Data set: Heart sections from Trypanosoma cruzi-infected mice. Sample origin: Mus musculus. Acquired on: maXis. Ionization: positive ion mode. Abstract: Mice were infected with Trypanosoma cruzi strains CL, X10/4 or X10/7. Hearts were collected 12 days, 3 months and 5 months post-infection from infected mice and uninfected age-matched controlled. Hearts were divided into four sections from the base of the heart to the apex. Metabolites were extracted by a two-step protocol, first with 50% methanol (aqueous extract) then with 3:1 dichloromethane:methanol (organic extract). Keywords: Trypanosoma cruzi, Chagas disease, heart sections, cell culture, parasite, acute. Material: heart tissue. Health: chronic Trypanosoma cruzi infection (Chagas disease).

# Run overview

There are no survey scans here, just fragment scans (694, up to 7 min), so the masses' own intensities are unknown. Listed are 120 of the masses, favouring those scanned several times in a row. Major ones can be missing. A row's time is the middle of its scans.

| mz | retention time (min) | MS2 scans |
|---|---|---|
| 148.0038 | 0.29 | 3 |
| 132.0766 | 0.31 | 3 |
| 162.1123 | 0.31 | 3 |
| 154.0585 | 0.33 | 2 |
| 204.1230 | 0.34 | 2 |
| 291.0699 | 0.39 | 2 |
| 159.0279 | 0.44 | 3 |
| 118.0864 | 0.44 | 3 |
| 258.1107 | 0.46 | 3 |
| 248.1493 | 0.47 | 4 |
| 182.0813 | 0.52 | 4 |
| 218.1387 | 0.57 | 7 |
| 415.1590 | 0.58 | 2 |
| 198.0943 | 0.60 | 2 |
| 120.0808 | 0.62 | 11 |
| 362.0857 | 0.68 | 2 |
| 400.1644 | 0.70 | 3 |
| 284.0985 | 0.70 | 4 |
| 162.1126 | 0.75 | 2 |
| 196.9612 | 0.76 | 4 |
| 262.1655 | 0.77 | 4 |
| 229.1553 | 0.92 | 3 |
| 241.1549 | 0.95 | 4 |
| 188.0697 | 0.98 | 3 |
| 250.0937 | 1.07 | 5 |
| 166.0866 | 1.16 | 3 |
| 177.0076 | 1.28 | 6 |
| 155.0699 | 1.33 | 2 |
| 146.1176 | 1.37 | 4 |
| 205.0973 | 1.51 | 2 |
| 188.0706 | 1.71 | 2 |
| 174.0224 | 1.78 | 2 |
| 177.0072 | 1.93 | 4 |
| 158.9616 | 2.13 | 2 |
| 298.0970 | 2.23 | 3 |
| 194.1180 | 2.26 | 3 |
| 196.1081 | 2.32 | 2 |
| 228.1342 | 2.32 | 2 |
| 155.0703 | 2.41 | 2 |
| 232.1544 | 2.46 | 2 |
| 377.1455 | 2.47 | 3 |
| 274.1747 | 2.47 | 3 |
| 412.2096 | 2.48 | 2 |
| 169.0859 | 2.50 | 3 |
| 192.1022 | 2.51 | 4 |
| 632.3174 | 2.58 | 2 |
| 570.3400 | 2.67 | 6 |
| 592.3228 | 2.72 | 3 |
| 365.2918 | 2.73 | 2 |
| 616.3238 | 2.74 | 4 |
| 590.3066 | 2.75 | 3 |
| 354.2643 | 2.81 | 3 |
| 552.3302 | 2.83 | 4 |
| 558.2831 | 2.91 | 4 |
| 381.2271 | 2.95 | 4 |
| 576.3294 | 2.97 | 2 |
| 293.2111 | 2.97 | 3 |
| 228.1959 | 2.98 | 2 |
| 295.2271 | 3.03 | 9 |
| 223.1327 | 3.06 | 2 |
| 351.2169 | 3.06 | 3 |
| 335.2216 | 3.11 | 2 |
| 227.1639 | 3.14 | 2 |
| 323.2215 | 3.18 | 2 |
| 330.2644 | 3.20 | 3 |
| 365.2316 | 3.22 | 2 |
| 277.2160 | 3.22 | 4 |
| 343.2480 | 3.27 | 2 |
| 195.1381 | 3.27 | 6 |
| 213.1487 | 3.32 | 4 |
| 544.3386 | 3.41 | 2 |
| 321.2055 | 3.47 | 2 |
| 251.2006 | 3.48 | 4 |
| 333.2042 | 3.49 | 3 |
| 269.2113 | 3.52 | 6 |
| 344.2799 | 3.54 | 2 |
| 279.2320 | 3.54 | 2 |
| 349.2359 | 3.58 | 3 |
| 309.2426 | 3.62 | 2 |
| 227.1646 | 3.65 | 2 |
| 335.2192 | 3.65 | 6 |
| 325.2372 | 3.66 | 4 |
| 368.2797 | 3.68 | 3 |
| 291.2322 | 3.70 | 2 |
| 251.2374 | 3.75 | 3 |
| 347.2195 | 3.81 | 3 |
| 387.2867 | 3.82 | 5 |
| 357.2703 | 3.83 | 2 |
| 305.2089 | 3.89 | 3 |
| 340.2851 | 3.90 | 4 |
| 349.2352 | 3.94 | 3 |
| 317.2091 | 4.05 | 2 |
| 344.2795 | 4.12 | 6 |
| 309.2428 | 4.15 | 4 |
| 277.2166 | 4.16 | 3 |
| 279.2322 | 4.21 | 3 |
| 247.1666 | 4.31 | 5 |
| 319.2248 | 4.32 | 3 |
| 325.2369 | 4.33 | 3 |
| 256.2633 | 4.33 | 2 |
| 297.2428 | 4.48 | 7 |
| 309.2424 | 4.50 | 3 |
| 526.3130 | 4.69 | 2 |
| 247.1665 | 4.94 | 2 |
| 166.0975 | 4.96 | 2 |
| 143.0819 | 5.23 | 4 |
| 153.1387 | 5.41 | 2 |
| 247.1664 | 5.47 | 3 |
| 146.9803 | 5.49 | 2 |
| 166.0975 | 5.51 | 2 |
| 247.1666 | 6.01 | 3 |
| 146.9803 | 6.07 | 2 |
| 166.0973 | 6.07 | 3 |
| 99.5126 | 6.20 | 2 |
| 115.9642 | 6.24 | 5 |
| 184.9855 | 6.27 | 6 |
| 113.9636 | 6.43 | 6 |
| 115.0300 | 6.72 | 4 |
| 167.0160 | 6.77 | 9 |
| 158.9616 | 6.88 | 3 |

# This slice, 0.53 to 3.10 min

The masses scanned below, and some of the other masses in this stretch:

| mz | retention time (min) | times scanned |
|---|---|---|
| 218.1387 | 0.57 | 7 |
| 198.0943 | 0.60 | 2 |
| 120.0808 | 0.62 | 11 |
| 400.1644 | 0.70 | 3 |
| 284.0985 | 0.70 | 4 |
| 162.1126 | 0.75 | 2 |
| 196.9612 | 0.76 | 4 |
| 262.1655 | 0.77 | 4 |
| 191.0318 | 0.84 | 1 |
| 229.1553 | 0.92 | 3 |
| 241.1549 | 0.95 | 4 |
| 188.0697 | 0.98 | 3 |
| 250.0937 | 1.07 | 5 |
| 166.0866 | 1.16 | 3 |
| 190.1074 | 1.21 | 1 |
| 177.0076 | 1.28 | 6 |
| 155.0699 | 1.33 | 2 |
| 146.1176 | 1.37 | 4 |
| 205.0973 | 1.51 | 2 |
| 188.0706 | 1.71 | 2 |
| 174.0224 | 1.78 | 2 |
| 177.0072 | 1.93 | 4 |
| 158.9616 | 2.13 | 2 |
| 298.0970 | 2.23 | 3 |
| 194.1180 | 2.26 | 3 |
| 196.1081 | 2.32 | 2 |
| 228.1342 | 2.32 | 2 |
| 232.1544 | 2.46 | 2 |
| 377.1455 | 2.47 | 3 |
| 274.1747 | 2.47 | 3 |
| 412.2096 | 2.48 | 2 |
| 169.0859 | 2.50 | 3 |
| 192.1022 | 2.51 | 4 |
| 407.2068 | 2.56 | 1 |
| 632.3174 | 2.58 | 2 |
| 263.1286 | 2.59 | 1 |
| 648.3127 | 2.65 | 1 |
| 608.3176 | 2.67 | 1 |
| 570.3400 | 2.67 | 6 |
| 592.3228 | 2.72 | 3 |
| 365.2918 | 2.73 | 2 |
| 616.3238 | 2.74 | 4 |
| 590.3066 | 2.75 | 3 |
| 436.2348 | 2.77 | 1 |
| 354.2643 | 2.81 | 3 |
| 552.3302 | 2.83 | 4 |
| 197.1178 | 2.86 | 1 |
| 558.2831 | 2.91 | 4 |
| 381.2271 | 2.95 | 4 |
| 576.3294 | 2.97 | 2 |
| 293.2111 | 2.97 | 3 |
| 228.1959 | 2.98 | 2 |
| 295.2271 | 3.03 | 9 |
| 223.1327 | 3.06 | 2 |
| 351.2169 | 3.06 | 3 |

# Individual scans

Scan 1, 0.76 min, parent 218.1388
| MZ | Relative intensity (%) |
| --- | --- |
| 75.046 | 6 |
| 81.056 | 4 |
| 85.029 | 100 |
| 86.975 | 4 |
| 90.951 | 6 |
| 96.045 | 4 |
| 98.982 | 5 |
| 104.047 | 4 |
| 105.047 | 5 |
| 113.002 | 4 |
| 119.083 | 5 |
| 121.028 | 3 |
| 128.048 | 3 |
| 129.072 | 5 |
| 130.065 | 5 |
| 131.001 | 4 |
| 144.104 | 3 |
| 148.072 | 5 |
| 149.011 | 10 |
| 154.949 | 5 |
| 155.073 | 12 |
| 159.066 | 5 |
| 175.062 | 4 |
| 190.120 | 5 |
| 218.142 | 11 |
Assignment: Ion formula C10H20NO4+; adduct and structure open.
Peaks: m/z 75.046 C3H7O2+ (C7H13NO2 lost); m/z 85.029 C4H5O2+ (C6H15NO2 lost); m/z 96.045 C5H6NO+; m/z 130.065 C9H8N+; m/z 159.066 C7H11O4+ (C3H9N lost)

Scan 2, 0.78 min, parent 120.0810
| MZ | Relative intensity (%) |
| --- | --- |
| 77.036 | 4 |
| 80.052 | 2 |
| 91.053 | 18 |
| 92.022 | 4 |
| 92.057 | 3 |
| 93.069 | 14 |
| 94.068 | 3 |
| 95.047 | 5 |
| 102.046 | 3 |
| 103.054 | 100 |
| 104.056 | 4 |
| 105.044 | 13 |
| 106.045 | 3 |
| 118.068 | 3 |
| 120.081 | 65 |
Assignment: Ion formula C8H10N+; adduct and structure open.
Peaks: m/z 91.053 C7H7+ (CH3N lost); m/z 93.069 C7H9+ (HCN lost); m/z 103.054 C8H7+ (NH3 lost); m/z 120.081 precursor

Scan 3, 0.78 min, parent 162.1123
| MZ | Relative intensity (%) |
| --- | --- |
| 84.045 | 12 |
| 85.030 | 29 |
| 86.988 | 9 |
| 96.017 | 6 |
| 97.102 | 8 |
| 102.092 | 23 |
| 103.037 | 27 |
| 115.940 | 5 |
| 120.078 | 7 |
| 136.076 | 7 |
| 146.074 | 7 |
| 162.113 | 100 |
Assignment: Ion formula C7H16NO3+; adduct and structure open.
Peaks: m/z 84.045 C4H6NO+; m/z 85.030 C4H5O2+; m/z 102.092 C5H12NO+ (C2H4O2 lost); m/z 103.037 C4H7O3+ (C3H9N lost); m/z 162.113 precursor

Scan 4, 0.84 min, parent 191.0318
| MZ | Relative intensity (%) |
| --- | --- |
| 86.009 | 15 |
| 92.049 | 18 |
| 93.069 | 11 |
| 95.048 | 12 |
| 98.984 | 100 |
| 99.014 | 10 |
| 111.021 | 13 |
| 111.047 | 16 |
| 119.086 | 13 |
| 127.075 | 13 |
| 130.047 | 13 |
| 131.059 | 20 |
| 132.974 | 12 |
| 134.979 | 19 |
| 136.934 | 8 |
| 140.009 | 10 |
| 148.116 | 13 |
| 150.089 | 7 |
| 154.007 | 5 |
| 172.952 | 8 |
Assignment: Tentative composition C3H12O7P+. Another ion of the same compound would help confirm this. Some main peaks are unassigned, so the spectrum may be mixed.

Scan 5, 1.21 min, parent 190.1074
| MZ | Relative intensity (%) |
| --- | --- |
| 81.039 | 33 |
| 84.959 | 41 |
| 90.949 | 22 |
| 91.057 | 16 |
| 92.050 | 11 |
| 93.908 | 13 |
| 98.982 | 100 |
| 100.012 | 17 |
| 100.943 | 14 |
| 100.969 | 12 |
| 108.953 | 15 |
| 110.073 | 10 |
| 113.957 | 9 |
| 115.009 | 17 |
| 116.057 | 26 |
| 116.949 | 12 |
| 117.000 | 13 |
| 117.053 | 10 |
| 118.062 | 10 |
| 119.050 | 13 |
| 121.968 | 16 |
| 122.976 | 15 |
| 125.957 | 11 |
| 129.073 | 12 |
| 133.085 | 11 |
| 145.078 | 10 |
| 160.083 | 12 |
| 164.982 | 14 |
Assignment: Low-mass fragments fit 117.053 C5H9O3+. No confident formula. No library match.

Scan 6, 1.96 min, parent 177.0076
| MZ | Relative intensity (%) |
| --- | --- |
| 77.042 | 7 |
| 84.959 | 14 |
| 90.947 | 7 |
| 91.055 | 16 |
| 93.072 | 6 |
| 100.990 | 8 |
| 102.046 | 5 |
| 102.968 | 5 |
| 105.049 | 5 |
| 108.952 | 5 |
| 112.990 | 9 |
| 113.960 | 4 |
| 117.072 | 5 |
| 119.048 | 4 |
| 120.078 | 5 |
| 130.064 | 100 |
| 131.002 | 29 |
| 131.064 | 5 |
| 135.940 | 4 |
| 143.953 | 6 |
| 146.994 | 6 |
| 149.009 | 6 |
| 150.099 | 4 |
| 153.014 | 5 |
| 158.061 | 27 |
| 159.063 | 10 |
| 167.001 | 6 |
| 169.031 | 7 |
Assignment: Mass differences fit CH2O2 to 131.002. No confident formula. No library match.

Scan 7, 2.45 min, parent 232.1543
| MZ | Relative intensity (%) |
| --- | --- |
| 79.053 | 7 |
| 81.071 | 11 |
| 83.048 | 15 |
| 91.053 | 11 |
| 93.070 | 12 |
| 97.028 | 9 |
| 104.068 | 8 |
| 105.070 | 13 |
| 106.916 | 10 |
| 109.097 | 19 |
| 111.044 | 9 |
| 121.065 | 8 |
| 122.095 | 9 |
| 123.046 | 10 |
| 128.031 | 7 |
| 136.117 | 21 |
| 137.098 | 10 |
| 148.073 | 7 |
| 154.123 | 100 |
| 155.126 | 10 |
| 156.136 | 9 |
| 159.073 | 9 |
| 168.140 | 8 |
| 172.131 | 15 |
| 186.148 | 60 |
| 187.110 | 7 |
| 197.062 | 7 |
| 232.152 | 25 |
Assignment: Tentative composition C11H22NO4+.
Peaks: m/z 79.053 C6H7+; m/z 81.071 C6H9+ (C5H13NO4 lost); m/z 83.048 C5H7O+ (C6H15NO3 lost); m/z 91.053 C7H7+; m/z 93.070 C7H9+; m/z 97.028 C5H5O2+; m/z 105.070 C8H9+; m/z 111.044 C6H7O2+; m/z 121.065 C8H9O+; m/z 122.095 C8H12N+; m/z 154.123 C9H16NO+ (C2H6O3 lost); m/z 168.140 C10H18NO+ (CH2O2 + H2O lost); m/z 172.131 C9H18NO2+ (C2H4O2 lost); m/z 186.148 C10H20NO2+ (CH2O2 lost); m/z 232.152 precursor

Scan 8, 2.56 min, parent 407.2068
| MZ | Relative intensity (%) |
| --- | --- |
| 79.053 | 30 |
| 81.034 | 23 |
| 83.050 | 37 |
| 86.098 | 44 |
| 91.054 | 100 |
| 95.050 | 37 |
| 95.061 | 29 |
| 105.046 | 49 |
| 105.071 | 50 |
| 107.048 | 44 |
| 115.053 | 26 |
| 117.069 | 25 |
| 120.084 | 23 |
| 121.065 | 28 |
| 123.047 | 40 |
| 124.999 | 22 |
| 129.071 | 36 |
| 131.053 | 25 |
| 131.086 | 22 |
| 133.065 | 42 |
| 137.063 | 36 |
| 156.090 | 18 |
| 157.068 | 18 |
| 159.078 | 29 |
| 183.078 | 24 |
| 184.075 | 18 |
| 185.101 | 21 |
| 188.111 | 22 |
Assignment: Low-mass fragments fit 131.086 C10H11+, 95.061 C5H7N2+, 86.098 C5H12N+, 83.050 C5H7O+. No confident formula. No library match.

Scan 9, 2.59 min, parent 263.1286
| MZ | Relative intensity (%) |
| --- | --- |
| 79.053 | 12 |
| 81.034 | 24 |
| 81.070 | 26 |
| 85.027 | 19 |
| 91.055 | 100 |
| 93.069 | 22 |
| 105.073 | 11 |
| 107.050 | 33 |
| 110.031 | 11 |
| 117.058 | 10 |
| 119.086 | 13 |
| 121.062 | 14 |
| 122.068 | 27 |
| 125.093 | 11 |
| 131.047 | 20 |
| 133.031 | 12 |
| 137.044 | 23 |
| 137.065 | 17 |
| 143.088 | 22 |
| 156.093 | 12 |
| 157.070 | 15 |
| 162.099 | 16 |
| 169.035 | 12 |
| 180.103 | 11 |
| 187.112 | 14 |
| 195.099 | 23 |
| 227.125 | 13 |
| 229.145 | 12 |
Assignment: Likely formula C15H18O4 ([M+H]+, ion C15H19O4+). Some main peaks are unassigned, so the spectrum may be mixed.

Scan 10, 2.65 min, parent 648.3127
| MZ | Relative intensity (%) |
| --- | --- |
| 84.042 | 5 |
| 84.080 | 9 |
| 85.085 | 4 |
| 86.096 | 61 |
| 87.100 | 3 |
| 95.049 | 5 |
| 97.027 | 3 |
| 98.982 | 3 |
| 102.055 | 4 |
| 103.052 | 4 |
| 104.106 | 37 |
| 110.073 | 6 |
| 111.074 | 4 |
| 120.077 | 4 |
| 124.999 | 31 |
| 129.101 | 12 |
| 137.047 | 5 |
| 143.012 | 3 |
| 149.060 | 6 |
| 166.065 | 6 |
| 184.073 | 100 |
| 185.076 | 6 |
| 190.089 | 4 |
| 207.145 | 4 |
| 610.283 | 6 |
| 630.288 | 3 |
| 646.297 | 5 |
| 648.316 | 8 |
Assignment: Low-mass fragments fit 104.106 C5H14NO+, 86.096 C5H12N+, 84.080 C5H10N+. Often a marker: 104.106 (choline); isomers are possible. No confident formula. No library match.

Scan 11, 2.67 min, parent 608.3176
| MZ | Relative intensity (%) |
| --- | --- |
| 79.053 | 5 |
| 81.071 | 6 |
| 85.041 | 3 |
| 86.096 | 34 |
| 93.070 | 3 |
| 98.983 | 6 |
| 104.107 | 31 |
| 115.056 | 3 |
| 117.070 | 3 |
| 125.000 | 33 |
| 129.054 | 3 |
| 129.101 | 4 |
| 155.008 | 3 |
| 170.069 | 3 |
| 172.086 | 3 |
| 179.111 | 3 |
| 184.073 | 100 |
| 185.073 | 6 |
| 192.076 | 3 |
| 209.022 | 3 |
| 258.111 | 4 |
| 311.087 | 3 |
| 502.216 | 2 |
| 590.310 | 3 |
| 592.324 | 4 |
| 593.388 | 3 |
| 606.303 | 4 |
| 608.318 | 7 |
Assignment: Likely formula C28H50NO11P ([M+H]+, ion C28H51NO11P+).
Chance of each structure for C28H50NO11P [M+H]+: 2-(prostaglandin G2)-glycero-3-phosphocholine, CCCCCC(C=CC1C2CC(OO2)C1CC=CCCCC(=O)OC(CO)COP(=O)([O-])OCC[N+](C)(C)C)OO (44%); not listed (56%)
Peaks: m/z 79.053 C6H7+; m/z 81.071 C6H9+; m/z 86.096 C5H12N+; m/z 98.983 H4O4P+; m/z 104.107 C5H14NO+; m/z 125.000 C2H6O4P+; m/z 184.073 C5H15NO4P+; m/z 608.318 precursor

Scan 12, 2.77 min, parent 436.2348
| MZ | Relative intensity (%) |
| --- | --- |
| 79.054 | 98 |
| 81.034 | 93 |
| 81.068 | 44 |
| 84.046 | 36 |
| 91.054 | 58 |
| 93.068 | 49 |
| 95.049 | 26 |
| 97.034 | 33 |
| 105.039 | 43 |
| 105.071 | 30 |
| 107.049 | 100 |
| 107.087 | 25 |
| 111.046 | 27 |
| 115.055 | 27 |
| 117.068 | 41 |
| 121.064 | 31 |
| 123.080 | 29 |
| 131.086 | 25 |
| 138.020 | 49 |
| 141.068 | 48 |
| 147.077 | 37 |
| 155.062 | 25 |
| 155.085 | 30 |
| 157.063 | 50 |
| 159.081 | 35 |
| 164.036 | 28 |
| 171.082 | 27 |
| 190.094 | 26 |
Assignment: Tentative composition C23H34NO7+.
Peaks: m/z 79.054 C6H7+; m/z 81.034 C5H5O+; m/z 81.068 C6H9+; m/z 91.054 C7H7+; m/z 95.049 C6H7O+; m/z 105.071 C8H9+; m/z 107.049 C7H7O+; m/z 107.087 C8H11+; m/z 111.046 C6H7O2+; m/z 115.055 C9H7+; m/z 117.068 C9H9+; m/z 121.064 C8H9O+; m/z 123.080 C8H11O+; m/z 131.086 C10H11+; m/z 155.085 C12H11+; m/z 159.081 C11H11O+; m/z 164.036 C8H6NO3+

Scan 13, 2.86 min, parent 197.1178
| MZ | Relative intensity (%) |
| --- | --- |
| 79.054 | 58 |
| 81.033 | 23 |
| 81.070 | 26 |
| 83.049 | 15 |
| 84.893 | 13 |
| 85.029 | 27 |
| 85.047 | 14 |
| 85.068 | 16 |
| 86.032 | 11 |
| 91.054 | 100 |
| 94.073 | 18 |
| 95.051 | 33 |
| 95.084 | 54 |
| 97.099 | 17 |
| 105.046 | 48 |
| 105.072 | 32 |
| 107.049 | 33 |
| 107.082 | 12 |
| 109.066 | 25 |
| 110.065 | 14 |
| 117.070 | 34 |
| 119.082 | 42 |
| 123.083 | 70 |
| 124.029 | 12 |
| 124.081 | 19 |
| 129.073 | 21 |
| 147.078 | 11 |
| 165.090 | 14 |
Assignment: Ion formula C11H17O3+; adduct and structure open. Some main peaks are unassigned, so the spectrum may be mixed.

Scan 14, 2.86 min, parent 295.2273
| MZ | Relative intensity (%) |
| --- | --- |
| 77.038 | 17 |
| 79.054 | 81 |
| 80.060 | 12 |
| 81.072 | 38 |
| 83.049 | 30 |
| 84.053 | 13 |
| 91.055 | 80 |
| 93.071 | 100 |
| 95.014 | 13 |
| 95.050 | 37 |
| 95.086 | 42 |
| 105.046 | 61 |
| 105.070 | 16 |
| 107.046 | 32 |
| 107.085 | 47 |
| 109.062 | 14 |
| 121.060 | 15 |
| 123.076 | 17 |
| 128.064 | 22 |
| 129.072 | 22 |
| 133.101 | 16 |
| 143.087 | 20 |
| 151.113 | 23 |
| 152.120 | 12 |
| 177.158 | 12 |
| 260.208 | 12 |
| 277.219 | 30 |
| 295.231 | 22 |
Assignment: Ion formula C18H31O3+; adduct and structure open.
Peaks: m/z 77.038 C6H5+; m/z 79.054 C6H7+; m/z 83.049 C5H7O+; m/z 91.055 C7H7+; m/z 93.071 C7H9+; m/z 95.014 C5H3O2+; m/z 95.050 C6H7O+; m/z 95.086 C7H11+; m/z 105.070 C8H9+ (C10H22O3 lost); m/z 107.085 C8H11+ (C10H20O3 lost); m/z 133.101 C10H13+ (C8H18O3 lost); m/z 277.219 C18H29O2+ (H2O lost)

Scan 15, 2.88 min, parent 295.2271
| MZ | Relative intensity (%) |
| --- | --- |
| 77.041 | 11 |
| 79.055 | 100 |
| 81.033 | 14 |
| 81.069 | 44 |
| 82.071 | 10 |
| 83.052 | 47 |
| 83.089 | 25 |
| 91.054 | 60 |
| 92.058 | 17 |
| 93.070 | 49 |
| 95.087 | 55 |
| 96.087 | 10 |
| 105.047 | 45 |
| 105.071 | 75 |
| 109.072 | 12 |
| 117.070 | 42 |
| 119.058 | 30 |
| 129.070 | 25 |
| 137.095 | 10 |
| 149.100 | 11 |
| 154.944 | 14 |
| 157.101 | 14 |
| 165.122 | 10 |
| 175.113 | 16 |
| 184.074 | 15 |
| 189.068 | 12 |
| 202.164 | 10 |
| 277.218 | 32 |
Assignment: Ion formula C18H31O3+; adduct and structure open.
Peaks: m/z 79.055 C6H7+; m/z 81.033 C5H5O+; m/z 81.069 C6H9+; m/z 91.054 C7H7+; m/z 93.070 C7H9+; m/z 95.087 C7H11+; m/z 105.071 C8H9+ (C10H22O3 lost); m/z 117.070 C9H9+; m/z 129.070 C10H9+; m/z 137.095 C9H13O+ (C9H18O2 lost); m/z 157.101 C12H13+; m/z 277.218 C18H29O2+ (H2O lost)

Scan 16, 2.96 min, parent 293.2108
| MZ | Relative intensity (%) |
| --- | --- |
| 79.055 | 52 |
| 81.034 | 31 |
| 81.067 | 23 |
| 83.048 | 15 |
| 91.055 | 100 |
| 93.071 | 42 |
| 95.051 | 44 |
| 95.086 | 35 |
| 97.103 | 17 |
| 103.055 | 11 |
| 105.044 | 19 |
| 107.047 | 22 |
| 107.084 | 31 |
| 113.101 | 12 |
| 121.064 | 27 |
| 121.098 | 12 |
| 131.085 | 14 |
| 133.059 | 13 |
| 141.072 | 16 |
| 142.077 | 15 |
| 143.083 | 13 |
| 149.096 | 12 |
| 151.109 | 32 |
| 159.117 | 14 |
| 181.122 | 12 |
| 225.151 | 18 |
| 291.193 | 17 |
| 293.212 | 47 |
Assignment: Tentative composition C18H29O3+.
Peaks: m/z 79.055 C6H7+; m/z 81.034 C5H5O+; m/z 83.048 C5H7O+; m/z 91.055 C7H7+; m/z 93.071 C7H9+; m/z 95.086 C7H11+ (C11H18O3 lost); m/z 103.055 C8H7+ (C10H22O3 lost); m/z 107.047 C7H7O+ (C11H22O2 lost); m/z 107.084 C8H11+ (C10H18O3 lost); m/z 121.064 C8H9O+ (C10H20O2 lost); m/z 131.085 C10H11+ (C8H18O3 lost); m/z 149.096 C10H13O+ (C8H16O2 lost); m/z 159.117 C12H15+ (C6H14O3 lost); m/z 181.122 C11H17O2+ (C7H12O lost); m/z 293.212 precursor

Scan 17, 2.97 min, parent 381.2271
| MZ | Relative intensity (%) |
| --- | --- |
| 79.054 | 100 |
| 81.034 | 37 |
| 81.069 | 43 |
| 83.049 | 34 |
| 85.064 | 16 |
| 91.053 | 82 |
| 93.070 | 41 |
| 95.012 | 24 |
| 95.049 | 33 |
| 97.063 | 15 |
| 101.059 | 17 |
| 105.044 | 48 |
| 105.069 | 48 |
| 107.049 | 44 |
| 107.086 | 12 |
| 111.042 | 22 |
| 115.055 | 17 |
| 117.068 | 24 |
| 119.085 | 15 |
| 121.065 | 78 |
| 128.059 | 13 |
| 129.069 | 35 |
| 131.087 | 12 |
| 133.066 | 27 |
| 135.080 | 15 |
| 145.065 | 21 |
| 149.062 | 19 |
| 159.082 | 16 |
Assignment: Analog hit: 15-keto Prostaglandin E1 | CCCCCC(=O)C=CC1C(O)CC(=O)C1CCCCCCC(=O)O | [M+H-H2O]+ | delta +46.0055 | +CH2O2. 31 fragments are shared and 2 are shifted. That gives C21H33O6+. The scaffold is a hypothesis.
Peaks: m/z 79.054 C6H7+; m/z 81.034 C5H5O+; m/z 81.069 C6H9+; m/z 83.049 C5H7O+; m/z 91.053 C7H7+; m/z 93.070 C7H9+; m/z 95.049 C6H7O+; m/z 105.069 C8H9+; m/z 107.049 C7H7O+; m/z 107.086 C8H11+; m/z 115.055 C9H7+; m/z 117.068 C9H9+; m/z 119.085 C9H11+; m/z 121.065 C8H9O+; m/z 129.069 C10H9+; m/z 131.087 C10H11+; m/z 133.066 C9H9O+; m/z 135.080 C9H11O+; m/z 145.065 C10H9O+; m/z 159.082 C11H11O+

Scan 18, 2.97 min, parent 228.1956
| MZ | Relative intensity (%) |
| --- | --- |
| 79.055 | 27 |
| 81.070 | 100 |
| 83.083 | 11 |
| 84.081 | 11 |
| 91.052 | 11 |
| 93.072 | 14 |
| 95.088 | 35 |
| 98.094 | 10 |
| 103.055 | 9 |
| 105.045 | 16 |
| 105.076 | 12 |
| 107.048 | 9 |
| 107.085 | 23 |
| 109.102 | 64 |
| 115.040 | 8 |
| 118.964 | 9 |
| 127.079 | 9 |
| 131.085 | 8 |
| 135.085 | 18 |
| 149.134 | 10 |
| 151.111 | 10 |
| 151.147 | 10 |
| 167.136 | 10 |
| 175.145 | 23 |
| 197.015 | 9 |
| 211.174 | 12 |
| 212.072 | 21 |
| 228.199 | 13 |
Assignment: Ion formula C13H26NO2+; adduct and structure open.
Peaks: m/z 79.055 C6H7+; m/z 81.070 C6H9+ (C7H17NO2 lost); m/z 84.081 C5H10N+ (C8H16O2 lost); m/z 103.055 C8H7+; m/z 107.048 C7H7O+; m/z 107.085 C8H11+; m/z 109.102 C8H13+ (C5H13NO2 lost); m/z 149.134 C11H17+; m/z 151.111 C10H15O+; m/z 151.147 C11H19+ (C2H7NO2 lost)

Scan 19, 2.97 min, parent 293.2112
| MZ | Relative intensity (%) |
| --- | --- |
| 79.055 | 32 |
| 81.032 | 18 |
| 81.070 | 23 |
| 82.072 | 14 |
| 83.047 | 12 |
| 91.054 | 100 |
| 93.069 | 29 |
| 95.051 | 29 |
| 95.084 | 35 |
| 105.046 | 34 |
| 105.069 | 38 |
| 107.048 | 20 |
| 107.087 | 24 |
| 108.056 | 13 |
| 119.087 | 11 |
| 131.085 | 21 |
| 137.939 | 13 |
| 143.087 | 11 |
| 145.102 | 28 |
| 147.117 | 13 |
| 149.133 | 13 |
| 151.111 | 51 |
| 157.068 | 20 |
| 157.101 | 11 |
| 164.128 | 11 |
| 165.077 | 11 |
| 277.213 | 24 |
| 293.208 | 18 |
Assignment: Ion formula C18H29O3+; adduct and structure open.
Peaks: m/z 79.055 C6H7+; m/z 81.032 C5H5O+; m/z 81.070 C6H9+; m/z 91.054 C7H7+; m/z 93.069 C7H9+; m/z 95.051 C6H7O+ (C12H22O2 lost); m/z 95.084 C7H11+ (C11H18O3 lost); m/z 105.069 C8H9+ (C10H20O3 lost); m/z 107.048 C7H7O+ (C11H22O2 lost); m/z 107.087 C8H11+ (C10H18O3 lost); m/z 131.085 C10H11+ (C8H18O3 lost); m/z 143.087 C11H11+; m/z 145.102 C11H13+ (C7H16O3 lost); m/z 147.117 C11H15+ (C7H14O3 lost); m/z 149.133 C11H17+ (C7H12O3 lost); m/z 151.111 C10H15O+ (C8H14O2 lost); m/z 157.101 C12H13+; m/z 293.208 precursor

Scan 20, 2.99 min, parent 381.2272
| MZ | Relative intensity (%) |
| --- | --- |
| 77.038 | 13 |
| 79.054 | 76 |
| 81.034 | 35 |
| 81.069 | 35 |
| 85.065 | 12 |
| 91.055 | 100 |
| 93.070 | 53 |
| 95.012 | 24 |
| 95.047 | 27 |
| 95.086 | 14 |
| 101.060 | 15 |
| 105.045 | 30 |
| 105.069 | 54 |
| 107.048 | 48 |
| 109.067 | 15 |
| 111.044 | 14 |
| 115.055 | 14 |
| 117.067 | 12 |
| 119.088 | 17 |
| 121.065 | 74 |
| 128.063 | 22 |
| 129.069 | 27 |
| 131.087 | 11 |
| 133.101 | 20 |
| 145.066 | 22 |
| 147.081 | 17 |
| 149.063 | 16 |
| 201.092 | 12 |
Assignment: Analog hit: 15-keto Prostaglandin E1 | CCCCCC(=O)C=CC1C(O)CC(=O)C1CCCCCCC(=O)O | [M+H-H2O]+ | delta +46.0055 | +CH2O2. (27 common, 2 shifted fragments) Ion formula C21H33O6+. Treat the relationship as a lead only.
Peaks: m/z 77.038 C6H5+; m/z 79.054 C6H7+; m/z 81.034 C5H5O+; m/z 81.069 C6H9+; m/z 91.055 C7H7+; m/z 93.070 C7H9+; m/z 95.086 C7H11+; m/z 105.069 C8H9+; m/z 107.048 C7H7O+; m/z 115.055 C9H7+; m/z 121.065 C8H9O+; m/z 129.069 C10H9+; m/z 131.087 C10H11+; m/z 145.066 C10H9O+; m/z 147.081 C10H11O+; m/z 201.092 C13H13O2+

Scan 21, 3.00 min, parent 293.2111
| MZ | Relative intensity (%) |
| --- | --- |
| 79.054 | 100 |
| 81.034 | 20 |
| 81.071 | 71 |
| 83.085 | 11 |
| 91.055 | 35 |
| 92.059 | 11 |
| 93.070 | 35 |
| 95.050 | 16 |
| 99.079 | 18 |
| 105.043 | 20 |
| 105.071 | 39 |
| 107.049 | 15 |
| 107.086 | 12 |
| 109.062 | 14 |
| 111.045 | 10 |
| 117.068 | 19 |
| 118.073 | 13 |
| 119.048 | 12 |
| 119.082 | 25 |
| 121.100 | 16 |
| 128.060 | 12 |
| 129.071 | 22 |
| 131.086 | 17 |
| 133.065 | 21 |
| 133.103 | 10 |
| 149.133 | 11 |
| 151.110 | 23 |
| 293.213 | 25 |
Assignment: Ion formula C18H29O3+; adduct and structure open.
Peaks: m/z 79.054 C6H7+; m/z 81.034 C5H5O+; m/z 81.071 C6H9+; m/z 83.085 C6H11+; m/z 91.055 C7H7+; m/z 93.070 C7H9+; m/z 95.050 C6H7O+ (C12H22O2 lost); m/z 99.079 C6H11O+ (C12H18O2 lost); m/z 105.071 C8H9+ (C10H20O3 lost); m/z 107.049 C7H7O+ (C11H22O2 lost); m/z 107.086 C8H11+ (C10H18O3 lost); m/z 111.045 C6H7O2+ (C12H22O lost); m/z 119.048 C8H7O+ (C10H22O2 lost); m/z 121.100 C9H13+ (C9H16O3 lost); m/z 129.071 C10H9+; m/z 131.086 C10H11+ (C8H18O3 lost); m/z 133.065 C9H9O+ (C9H20O2 lost); m/z 149.133 C11H17+ (C7H12O3 lost); m/z 293.213 precursor

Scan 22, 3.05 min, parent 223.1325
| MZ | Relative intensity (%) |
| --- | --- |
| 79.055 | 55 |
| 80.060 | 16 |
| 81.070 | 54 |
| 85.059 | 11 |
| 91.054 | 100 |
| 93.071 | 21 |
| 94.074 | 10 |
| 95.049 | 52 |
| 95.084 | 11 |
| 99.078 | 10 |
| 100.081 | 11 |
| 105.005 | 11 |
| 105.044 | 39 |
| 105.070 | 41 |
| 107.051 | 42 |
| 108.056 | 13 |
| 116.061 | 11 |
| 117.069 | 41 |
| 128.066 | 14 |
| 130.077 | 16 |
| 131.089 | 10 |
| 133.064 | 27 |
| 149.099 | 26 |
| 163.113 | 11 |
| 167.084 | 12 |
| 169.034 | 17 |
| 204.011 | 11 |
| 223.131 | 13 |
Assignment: Ion formula C13H19O3+; adduct and structure open.
Peaks: m/z 79.055 C6H7+ (C7H12O3 lost); m/z 81.070 C6H9+ (C7H10O3 lost); m/z 91.054 C7H7+ (C6H12O3 lost); m/z 93.071 C7H9+ (C6H10O3 lost); m/z 95.049 C6H7O+ (C7H12O2 lost); m/z 95.084 C7H11+ (C6H8O3 lost); m/z 105.070 C8H9+ (C5H10O3 lost); m/z 117.069 C9H9+ (C4H10O3 lost); m/z 133.064 C9H9O+ (C4H10O2 lost); m/z 223.131 precursor

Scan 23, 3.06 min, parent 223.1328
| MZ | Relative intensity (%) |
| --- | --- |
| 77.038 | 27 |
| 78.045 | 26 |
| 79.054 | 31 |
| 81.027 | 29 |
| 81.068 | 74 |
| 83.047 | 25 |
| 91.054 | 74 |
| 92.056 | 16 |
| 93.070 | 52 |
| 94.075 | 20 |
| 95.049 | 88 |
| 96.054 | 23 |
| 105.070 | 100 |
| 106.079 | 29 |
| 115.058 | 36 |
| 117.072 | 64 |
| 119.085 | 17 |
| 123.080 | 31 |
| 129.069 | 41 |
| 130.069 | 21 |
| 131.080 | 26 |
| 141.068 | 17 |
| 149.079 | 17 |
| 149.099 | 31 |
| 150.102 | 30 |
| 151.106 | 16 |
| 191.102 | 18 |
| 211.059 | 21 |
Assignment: Ion formula C13H19O3+; adduct and structure open.

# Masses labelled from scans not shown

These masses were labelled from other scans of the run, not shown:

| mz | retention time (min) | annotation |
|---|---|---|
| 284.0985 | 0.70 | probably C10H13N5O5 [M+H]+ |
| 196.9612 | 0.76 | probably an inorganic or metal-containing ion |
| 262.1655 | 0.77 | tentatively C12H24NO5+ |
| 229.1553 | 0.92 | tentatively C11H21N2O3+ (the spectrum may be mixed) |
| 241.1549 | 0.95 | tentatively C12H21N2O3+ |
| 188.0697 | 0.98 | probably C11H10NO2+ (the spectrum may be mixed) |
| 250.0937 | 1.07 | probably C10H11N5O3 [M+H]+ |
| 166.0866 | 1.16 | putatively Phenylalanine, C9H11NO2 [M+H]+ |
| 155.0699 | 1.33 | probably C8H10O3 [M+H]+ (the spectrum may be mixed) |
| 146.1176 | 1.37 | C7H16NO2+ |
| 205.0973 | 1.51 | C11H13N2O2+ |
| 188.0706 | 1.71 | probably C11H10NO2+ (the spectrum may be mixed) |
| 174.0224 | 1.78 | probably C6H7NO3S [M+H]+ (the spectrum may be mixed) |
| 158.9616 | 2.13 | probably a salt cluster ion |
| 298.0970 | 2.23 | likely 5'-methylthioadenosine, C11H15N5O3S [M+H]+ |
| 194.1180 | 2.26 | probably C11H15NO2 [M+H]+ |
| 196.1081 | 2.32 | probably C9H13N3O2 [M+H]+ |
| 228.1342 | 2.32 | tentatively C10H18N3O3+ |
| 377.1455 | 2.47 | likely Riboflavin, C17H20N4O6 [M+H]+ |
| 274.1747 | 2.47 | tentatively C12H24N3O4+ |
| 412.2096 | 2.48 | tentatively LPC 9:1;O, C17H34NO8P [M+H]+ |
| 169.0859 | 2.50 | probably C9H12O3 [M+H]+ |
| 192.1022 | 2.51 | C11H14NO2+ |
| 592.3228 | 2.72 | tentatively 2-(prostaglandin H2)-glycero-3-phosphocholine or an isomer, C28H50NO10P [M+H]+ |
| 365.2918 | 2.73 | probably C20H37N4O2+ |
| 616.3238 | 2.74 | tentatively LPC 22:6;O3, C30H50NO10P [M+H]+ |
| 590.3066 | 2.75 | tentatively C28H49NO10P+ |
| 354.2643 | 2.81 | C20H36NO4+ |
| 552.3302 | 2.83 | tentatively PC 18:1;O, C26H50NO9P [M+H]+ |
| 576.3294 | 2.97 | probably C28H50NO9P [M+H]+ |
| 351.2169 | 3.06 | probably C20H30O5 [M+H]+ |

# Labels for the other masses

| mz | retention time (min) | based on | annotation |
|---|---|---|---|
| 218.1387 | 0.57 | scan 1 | C10H20NO4+ |
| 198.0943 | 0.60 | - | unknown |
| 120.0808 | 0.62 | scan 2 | C8H10N+ |
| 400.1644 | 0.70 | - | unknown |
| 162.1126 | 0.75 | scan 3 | C7H16NO3+ |
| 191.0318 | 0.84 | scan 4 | tentatively C3H12O7P+ (the spectrum may be mixed) |
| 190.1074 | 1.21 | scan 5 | unknown |
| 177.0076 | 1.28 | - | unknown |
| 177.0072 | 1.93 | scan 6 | unknown |
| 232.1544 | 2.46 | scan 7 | tentatively C11H22NO4+ |
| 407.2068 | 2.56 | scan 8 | unknown |
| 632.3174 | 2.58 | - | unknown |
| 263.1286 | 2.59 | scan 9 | probably C15H18O4 [M+H]+ (the spectrum may be mixed) |
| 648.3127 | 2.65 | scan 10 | unknown |
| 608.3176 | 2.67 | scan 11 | probably C28H50NO11P [M+H]+ |
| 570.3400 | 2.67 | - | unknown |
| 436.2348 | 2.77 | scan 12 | tentatively C23H34NO7+ |
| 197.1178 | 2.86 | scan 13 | probably C11H17O3+ (the spectrum may be mixed) |
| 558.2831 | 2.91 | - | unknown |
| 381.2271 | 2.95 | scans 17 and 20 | C21H33O6+ |
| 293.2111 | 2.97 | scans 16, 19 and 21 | tentatively C18H29O3+ |
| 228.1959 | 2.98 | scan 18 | C13H26NO2+ |
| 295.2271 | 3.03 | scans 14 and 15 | C18H31O3+ |
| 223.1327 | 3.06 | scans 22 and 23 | C13H19O3+ |